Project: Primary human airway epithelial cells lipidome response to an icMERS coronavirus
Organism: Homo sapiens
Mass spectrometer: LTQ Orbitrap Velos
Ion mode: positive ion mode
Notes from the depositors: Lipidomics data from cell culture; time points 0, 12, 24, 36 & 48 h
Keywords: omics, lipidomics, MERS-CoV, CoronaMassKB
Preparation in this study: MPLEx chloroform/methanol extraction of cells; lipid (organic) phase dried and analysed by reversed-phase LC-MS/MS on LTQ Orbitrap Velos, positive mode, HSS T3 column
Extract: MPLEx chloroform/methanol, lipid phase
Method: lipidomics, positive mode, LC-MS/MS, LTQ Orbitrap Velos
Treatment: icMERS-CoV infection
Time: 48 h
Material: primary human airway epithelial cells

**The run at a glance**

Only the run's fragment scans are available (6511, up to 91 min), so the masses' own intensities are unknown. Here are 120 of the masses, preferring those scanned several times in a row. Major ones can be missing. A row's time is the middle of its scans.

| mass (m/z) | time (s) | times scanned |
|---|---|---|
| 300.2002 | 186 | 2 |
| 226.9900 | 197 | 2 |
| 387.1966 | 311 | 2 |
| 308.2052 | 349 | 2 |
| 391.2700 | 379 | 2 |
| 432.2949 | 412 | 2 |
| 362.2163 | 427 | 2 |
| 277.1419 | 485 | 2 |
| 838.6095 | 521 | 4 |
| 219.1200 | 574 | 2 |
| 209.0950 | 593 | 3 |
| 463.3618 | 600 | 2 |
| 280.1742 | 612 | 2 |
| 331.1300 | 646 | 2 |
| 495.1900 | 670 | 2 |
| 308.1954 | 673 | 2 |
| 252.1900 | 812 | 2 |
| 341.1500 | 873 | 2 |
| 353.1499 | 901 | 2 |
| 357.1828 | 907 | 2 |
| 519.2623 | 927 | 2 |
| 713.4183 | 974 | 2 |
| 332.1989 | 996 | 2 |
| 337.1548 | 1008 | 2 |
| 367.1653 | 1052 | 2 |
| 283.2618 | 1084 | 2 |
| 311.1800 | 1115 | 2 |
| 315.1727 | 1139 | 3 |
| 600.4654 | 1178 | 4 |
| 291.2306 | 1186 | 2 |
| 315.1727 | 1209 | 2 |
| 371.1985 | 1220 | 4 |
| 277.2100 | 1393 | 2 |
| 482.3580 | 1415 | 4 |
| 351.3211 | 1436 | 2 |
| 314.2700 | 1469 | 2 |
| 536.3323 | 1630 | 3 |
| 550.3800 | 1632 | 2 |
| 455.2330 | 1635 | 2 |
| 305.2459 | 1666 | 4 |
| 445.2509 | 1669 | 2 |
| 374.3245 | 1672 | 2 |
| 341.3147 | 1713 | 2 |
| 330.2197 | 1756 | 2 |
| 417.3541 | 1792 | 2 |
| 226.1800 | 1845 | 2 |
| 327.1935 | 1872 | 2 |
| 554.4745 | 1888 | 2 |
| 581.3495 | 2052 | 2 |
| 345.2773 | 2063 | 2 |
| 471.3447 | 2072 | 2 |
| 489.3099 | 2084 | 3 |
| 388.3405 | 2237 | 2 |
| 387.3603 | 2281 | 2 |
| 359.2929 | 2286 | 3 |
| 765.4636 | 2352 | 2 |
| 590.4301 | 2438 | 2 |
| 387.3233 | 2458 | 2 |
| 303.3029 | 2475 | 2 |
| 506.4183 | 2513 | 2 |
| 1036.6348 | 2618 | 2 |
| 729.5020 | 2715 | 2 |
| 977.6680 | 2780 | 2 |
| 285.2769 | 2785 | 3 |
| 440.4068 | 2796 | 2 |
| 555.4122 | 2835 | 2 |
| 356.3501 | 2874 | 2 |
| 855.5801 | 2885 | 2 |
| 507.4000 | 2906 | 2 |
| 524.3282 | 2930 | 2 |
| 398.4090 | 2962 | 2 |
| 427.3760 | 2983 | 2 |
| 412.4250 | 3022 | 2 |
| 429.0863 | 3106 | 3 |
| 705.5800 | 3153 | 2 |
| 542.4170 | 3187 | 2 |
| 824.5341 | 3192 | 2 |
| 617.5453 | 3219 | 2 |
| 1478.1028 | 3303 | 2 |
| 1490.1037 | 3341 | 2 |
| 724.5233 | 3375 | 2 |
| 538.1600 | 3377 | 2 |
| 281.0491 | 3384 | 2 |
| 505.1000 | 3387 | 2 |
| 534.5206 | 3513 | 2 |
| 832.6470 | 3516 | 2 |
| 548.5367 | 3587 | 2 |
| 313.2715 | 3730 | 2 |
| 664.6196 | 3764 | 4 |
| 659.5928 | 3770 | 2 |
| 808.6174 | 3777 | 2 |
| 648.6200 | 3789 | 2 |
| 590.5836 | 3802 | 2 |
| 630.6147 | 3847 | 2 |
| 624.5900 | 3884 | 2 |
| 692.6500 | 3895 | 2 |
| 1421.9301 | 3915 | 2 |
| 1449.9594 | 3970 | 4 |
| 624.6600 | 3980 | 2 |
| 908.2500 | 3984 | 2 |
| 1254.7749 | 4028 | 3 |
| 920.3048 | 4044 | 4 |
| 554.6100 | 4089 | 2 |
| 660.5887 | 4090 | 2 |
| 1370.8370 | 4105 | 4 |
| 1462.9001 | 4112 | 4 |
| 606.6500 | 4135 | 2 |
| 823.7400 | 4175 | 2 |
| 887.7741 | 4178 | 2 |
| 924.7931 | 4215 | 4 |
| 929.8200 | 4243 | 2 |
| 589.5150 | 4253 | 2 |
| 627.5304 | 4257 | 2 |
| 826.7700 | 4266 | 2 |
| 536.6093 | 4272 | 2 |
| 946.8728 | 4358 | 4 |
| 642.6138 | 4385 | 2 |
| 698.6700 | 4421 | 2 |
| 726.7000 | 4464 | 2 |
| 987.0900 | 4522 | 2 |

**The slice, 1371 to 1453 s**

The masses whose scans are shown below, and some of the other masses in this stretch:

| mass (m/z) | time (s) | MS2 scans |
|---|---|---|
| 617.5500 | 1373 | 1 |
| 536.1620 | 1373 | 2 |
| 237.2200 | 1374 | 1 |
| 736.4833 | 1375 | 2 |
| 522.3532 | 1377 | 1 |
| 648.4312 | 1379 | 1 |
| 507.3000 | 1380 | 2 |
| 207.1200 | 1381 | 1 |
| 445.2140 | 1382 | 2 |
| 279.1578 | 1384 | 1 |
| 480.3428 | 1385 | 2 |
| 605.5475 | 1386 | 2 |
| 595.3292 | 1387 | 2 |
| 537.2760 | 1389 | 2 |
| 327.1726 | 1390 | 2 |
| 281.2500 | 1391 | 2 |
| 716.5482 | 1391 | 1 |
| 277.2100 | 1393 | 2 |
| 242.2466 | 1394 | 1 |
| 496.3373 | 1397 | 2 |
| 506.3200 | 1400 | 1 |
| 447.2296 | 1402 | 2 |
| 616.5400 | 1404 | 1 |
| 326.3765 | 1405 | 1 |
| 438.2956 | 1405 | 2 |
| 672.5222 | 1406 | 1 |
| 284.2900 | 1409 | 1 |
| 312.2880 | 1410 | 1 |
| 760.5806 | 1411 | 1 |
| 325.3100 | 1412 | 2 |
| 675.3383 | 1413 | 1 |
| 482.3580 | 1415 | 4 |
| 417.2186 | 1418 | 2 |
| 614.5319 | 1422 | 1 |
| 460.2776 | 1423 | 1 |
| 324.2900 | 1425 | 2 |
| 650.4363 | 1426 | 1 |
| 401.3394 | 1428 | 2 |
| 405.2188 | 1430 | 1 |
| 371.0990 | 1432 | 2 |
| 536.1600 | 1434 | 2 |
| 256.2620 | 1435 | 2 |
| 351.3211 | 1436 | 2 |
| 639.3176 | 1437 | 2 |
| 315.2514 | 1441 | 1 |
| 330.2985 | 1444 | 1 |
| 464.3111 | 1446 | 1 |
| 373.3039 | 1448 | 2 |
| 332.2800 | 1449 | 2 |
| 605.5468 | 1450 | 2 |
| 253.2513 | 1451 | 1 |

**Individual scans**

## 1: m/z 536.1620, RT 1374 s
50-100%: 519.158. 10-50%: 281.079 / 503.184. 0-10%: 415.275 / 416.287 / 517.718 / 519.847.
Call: Likely siloxane background ion. A better scan would help confirm this. Estimated probability 0.93.

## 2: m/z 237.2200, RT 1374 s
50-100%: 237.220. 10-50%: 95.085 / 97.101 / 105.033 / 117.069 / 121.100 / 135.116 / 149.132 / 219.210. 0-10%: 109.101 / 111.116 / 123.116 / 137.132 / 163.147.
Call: The ion is C16H29O+. Estimated probability 1.00.
Annotated peaks: 237.220 C16H29O+ (precursor) | 219.210 C16H27+ (loss of H2O) | 163.147 C12H19+ (loss of C4H10O) | 149.132 C11H17+ (loss of C5H12O) | 137.132 C10H17+ | 135.116 C10H15+ | 123.116 C9H15+ | 121.100 C9H13+ | 111.116 C8H15+ | 109.101 C8H13+ | 97.101 C7H13+ | 95.085 C7H11+

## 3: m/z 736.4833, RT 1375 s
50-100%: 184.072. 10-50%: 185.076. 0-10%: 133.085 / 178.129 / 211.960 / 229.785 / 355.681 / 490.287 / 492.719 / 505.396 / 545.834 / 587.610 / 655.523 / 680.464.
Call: Level 4: C41H71NO8P+.
Annotated peaks: 680.464 C38H67NO7P+ (loss of C3H4O) | 490.287 C24H45NO7P+ | 184.072 C5H15NO4P+

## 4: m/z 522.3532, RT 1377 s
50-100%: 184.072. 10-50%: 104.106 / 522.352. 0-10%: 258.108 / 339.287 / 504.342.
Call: [M+H]+ of LPC 18:1, C26H52NO7P (rule-based lipid annotation).
Annotated peaks: 522.352 C26H53NO7P+ (precursor) | 504.342 C26H51NO6P+ (loss of H2O) | 184.072 C5H15NO4P+ | 104.106 C5H14NO+

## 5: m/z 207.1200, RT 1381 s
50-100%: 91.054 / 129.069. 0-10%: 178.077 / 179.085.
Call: Low-mass fragments fit 91.054 C7H7+. Tentative formulas, best first: C13H19S+ 0.22.

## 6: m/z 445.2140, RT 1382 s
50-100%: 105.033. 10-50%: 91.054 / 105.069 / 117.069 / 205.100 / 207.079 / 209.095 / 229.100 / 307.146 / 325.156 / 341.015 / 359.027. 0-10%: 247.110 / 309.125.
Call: Tentative formulas, best first: C32H29O2+ 0.79. Assuming C32H29O2+: assigned ions: 325.156 C24H21O+, 309.125 C23H17O+, 307.146 C24H19+, 247.110 C18H15O+, 229.100 C18H13+, 209.095 C15H13O+, 207.079 C15H11O+, 205.100 C16H13+, 117.069 C9H9+, 105.069 C8H9+, 105.033 C7H5O+, 91.054 C7H7+.

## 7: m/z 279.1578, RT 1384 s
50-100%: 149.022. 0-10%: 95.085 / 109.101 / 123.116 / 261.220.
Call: C16H23O4+; most likely C16H22O4 as [M+H]+. No structure assigned. Estimated probability 0.99. Likely class: Benzene and substituted derivatives.
Annotated peaks: 149.022 C8H5O3+

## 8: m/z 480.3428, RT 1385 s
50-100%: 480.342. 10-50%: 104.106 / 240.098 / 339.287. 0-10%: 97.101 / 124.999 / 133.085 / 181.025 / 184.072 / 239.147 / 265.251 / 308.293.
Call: C24H51NO6P+; most likely C24H50NO6P as [M+H]+. No structure assigned. Estimated probability 0.91. Likely class: Glycerophospholipids.
Annotated peaks: 480.342 C24H51NO6P+ (precursor) | 339.287 C21H39O3+ | 240.098 C8H19NO5P+ | 184.072 C5H15NO4P+ | 181.025 C5H10O5P+ | 124.999 C2H6O4P+ | 104.106 C5H14NO+

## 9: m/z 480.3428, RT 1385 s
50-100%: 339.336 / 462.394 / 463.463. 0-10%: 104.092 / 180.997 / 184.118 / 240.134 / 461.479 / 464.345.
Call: The ion is C24H51NO6P+. A better scan would help confirm this. Some main peaks are unassigned, so the spectrum may be mixed.

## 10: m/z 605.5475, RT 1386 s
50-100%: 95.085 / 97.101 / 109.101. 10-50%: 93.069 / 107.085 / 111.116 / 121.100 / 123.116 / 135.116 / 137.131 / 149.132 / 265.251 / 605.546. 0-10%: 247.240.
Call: The ion is C39H73O4+. Estimated probability 1.00. Likely class: Glycerolipids.
Annotated peaks: 605.546 C39H73O4+ (precursor) | 265.251 C18H33O+ | 247.240 C18H31+ | 149.132 C11H17+ | 137.131 C10H17+ | 135.116 C10H15+ | 123.116 C9H15+ | 121.100 C9H13+ | 111.116 C8H15+ | 109.101 C8H13+ | 107.085 C8H11+ | 97.101 C7H13+ | 95.085 C7H11+ | 93.069 C7H9+

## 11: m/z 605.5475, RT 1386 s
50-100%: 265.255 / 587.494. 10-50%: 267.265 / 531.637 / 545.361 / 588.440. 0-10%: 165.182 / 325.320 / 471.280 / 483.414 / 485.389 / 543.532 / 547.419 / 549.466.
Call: Best ion formula, uncertain: C39H73O4+.

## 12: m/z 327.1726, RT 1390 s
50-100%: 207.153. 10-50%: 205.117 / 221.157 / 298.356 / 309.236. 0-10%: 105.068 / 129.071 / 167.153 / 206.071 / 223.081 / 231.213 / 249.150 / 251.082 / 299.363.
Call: The ion is C24H23O+. A better scan would help confirm this. Some main peaks are unassigned, so the spectrum may be mixed.

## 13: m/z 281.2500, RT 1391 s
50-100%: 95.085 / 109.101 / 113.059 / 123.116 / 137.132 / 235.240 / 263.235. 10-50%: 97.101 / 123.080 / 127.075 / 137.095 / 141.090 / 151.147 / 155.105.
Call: Not annotated.

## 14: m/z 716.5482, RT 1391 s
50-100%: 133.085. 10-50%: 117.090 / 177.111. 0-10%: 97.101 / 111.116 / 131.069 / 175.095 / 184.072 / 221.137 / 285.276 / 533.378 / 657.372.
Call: [M+NH4]+ of C36H74O12; a weak lead is CCCCCCCCCCCCCCOCCOCCOCCOCCOCCOCCOCCOCCOCCOCCOCCO or something close to it. Estimated probability 0.52. Likely class: Organooxygen compounds.
Annotated peaks: 177.111 C8H17O4+ | 133.085 C6H13O3+ | 131.069 C6H11O3+ | 117.090 C6H13O2+ | 111.116 C8H15+ | 97.101 C7H13+

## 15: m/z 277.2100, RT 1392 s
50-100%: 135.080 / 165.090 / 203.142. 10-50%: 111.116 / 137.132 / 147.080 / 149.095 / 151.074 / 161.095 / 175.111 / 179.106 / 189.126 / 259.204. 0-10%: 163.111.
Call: Low-mass fragments fit 111.116 C8H15+.

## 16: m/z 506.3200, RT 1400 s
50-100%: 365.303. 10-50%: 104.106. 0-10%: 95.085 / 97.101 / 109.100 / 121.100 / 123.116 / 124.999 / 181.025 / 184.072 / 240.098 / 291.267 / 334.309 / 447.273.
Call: The ion is C25H49NO7P+. Estimated probability 1.00. Likely class: Glycerophospholipids.
Annotated peaks: 365.303 C23H41O3+ | 240.098 C8H19NO5P+ | 184.072 C5H15NO4P+ | 181.025 C5H10O5P+ | 109.100 C8H13+ | 104.106 C5H14NO+ | 95.085 C7H11+

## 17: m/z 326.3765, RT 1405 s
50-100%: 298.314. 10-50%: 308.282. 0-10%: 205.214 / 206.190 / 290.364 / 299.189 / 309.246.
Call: Best ion formula, uncertain: C22H48N+. Some main peaks are unassigned, so the spectrum may be mixed.

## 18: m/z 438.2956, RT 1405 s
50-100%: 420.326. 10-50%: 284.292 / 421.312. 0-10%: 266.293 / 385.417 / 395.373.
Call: The ion is C21H45NO6P+. A better scan would help confirm this. Some main peaks are unassigned, so the spectrum may be mixed.

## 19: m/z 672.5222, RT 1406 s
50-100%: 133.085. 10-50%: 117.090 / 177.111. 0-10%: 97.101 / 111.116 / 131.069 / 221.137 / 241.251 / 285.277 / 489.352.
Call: C34H74NO11+; most likely C34H70O11 as [M+NH4]+. No structure assigned. Estimated probability 0.95. Likely class: Organooxygen compounds.
Annotated peaks: 177.111 C8H17O4+ | 133.085 C6H13O3+ | 131.069 C6H11O3+ | 117.090 C6H13O2+ | 111.116 C8H15+ | 97.101 C7H13+
Structure candidates for C34H70O11 [M+NH4]+, most likely first: 0.49 CCCCCCCCCCCCCCOCCOCCOCCOCCOCCOCCOCCOCCOCCOCCO | 0.51 something else

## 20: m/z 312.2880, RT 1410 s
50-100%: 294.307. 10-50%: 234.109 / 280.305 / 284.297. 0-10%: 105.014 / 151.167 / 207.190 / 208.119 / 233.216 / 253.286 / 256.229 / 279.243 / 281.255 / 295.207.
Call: Best ion formula, uncertain: C19H38NO2+. Some main peaks are unassigned, so the spectrum may be mixed.

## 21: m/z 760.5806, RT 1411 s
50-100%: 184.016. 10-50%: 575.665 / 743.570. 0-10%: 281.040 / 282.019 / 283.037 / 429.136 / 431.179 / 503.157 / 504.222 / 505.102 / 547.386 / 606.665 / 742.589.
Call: Best ion formula, uncertain: C42H83NO8P+. A better scan would help confirm this.

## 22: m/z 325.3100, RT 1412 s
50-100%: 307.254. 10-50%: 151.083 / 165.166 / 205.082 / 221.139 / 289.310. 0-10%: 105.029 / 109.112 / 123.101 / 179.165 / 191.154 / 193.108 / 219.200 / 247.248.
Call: The ion is C21H41O2+. A better scan would help confirm this. Some main peaks are unassigned, so the spectrum may be mixed.

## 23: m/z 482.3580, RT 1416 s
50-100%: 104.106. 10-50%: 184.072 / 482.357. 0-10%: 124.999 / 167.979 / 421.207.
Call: Lipid LPC O-16:0 (C24H52NO6P, [M+H]+), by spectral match. Alternative with the same formula: PC O-16:0.
Annotated peaks: 482.357 C24H53NO6P+ (precursor) | 184.072 C5H15NO4P+ | 124.999 C2H6O4P+ | 104.106 C5H14NO+

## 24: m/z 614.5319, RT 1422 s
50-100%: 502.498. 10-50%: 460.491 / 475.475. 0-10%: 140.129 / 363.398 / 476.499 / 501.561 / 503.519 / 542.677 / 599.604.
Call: Tentative formulas, best first: C36H72NO6+ 0.28.

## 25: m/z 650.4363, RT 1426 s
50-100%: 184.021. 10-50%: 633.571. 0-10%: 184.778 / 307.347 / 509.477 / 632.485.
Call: Tentative formulas, best first: C33H65NO9P+ 0.19.

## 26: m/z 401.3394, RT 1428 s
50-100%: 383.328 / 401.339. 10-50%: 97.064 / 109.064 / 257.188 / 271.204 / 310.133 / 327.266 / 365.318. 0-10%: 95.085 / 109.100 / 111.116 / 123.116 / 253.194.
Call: The ion is C27H45O2+. Estimated probability 1.00.
Annotated peaks: 401.339 C27H45O2+ (precursor) | 383.328 C27H43O+ (loss of H2O) | 365.318 C27H41+ (loss of 2 H2O) | 327.266 C23H35O+ (loss of C4H10O) | 271.204 C19H27O+ | 257.188 C18H25O+ | 123.116 C9H15+ | 111.116 C8H15+ | 109.100 C8H13+ | 109.064 C7H9O+ | 97.064 C6H9O+ | 95.085 C7H11+

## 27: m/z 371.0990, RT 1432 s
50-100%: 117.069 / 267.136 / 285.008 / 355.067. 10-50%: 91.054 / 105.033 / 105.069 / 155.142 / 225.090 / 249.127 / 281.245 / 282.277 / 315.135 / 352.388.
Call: Low-mass fragments fit 117.069 C9H9+, 105.069 C8H9+, 91.054 C7H7+.

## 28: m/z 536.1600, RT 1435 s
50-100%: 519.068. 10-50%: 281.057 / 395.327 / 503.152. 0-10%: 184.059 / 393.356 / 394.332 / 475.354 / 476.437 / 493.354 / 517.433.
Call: Likely siloxane background ion. A better scan would help confirm this. Estimated probability 0.93.

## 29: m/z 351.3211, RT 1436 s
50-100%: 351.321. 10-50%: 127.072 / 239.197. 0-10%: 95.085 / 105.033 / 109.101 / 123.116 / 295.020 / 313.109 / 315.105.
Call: C19H39N6+; most likely C19H38N6 as [M+H]+. No structure assigned. Estimated probability 0.79.
Annotated peaks: 351.321 C19H39N6+ (precursor) | 239.197 C11H23N6+ | 109.101 C8H13+
Structure candidates for C19H38N6 [M+H]+, most likely first: 0.18 CC(C)(C)CC(C)(C)Nc1nc(N)nc(NC(C)(C)CC(C)(C)C)n1 (in silico) | 0.82 something else

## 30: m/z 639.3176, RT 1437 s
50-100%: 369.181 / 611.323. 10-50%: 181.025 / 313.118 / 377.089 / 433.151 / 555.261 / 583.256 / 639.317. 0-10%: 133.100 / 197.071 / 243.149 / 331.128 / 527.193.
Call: Losses from the precursor: CO to 611.323, C4H8 to 583.256. Low-mass fragments fit 133.100 C10H13+. Tentative formulas, best first: C33H53O8P2+ 0.47.

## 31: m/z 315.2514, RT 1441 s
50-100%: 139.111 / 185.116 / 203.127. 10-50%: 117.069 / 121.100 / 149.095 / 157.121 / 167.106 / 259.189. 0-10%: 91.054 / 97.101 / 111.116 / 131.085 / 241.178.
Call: Dibutyl sebacate, C18H34O4, [M+H]+, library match (level 2). SMILES CCCCOC(=O)CCCCCCCCC(=O)OCCCC.
Annotated peaks: 259.189 C14H27O4+ (piece *OC(=O)CCCCCCCCC(=O)OCCCC) | 203.127 C10H19O4+ | 185.116 C10H17O3+ | 167.106 C10H15O2+ | 157.121 C9H17O2+ (piece *CCCCC(=O)OCCCC) | 149.095 C10H13O+ | 139.111 C9H15O+ | 131.085 C10H11+ | 121.100 C9H13+ | 111.116 C8H15+ | 97.101 C7H13+

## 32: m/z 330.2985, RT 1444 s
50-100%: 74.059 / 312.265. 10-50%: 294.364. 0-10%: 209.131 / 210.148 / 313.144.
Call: The ion is C19H40NO3+. Estimated probability 0.92.
Annotated peaks: 74.059 C3H8NO+

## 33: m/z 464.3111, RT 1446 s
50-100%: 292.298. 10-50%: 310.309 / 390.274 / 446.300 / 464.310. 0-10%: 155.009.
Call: [M+H]+ of LPE O-18:2, C23H46NO6P. Estimated probability 0.95.
Annotated peaks: 464.310 C23H47NO6P+ (precursor) | 446.300 C23H45NO5P+ (loss of H2O) | 390.274 C20H41NO4P+ (loss of C3H6O2) | 310.309 C20H40NO+ | 292.298 C20H38N+ | 155.009 C3H8O5P+

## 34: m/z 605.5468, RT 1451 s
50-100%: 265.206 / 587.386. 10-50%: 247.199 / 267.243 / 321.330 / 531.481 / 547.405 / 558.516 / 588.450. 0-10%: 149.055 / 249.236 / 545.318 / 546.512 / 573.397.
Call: The ion is C39H73O4+. A better scan would help confirm this.

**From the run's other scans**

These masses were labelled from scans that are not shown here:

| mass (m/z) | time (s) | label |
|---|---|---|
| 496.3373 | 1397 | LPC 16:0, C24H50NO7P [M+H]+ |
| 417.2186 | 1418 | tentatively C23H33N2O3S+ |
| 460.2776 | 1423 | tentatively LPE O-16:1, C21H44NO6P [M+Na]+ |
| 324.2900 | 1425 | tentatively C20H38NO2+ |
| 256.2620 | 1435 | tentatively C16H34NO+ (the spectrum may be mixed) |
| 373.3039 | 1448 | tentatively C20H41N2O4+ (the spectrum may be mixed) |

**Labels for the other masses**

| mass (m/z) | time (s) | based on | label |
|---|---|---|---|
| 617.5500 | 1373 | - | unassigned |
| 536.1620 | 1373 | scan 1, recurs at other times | probably a siloxane background ion (perhaps background, or a peak's tail) |
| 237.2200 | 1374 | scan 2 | C16H29O+ |
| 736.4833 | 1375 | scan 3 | C41H71NO8P+ |
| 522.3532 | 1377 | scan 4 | LPC 18:1, C26H52NO7P [M+H]+ |
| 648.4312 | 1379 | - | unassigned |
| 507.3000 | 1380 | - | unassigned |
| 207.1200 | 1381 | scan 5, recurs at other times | unassigned (perhaps background, or a peak's tail) |
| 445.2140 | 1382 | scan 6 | unassigned |
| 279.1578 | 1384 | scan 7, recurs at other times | probably C16H22O4 [M+H]+ (perhaps background, or a peak's tail) |
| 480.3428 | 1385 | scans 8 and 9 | probably C24H50NO6P [M+H]+ |
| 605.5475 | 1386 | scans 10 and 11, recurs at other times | C39H73O4+ (perhaps background, or a peak's tail) |
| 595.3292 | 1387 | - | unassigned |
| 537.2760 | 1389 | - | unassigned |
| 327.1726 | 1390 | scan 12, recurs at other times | probably C24H23O+ (the spectrum may be mixed) (perhaps background, or a peak's tail) |
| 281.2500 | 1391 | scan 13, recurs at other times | unassigned (perhaps background, or a peak's tail) |
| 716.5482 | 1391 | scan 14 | tentatively CCCCCCCCCCCCCCOCCOCCOCCOCCOCCOCCOCCOCCOCCOCCOCCO or an isomer, C36H74O12 [M+NH4]+, usually a lab contaminant |
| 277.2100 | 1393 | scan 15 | unassigned |
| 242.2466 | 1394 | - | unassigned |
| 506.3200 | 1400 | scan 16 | C25H49NO7P+ |
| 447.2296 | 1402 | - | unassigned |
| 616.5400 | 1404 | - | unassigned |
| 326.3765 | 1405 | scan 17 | tentatively C22H48N+ (the spectrum may be mixed) |
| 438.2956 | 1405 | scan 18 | probably C21H45NO6P+ (the spectrum may be mixed) |
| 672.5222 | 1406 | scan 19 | probably C34H70O11 [M+NH4]+ |
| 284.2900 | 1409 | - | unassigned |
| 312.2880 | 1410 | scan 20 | tentatively C19H38NO2+ (the spectrum may be mixed) |
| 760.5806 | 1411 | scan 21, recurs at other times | tentatively C42H83NO8P+ (perhaps background, or a peak's tail) |
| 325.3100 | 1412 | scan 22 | probably C21H41O2+ (the spectrum may be mixed) |
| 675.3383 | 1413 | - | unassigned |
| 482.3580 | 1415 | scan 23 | putatively LPC O-16:0 or an isomer, C24H52NO6P [M+H]+ |
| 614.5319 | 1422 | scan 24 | unassigned |
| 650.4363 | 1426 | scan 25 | unassigned |
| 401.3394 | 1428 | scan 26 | C27H45O2+ |
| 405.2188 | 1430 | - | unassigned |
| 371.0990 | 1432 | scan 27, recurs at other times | unassigned (perhaps background, or a peak's tail) |
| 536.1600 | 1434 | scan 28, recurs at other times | probably a siloxane background ion (perhaps background, or a peak's tail) |
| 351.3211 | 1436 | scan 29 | probably C19H38N6 [M+H]+ |
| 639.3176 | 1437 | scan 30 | unassigned |
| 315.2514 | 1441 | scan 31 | putatively Dibutyl sebacate, C18H34O4 [M+H]+, usually a lab contaminant |
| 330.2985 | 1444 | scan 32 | C19H40NO3+ |
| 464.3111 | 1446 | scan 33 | LPE O-18:2, C23H46NO6P [M+H]+ |
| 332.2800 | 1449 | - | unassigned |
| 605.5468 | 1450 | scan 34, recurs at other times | probably C39H73O4+ (perhaps background, or a peak's tail) |
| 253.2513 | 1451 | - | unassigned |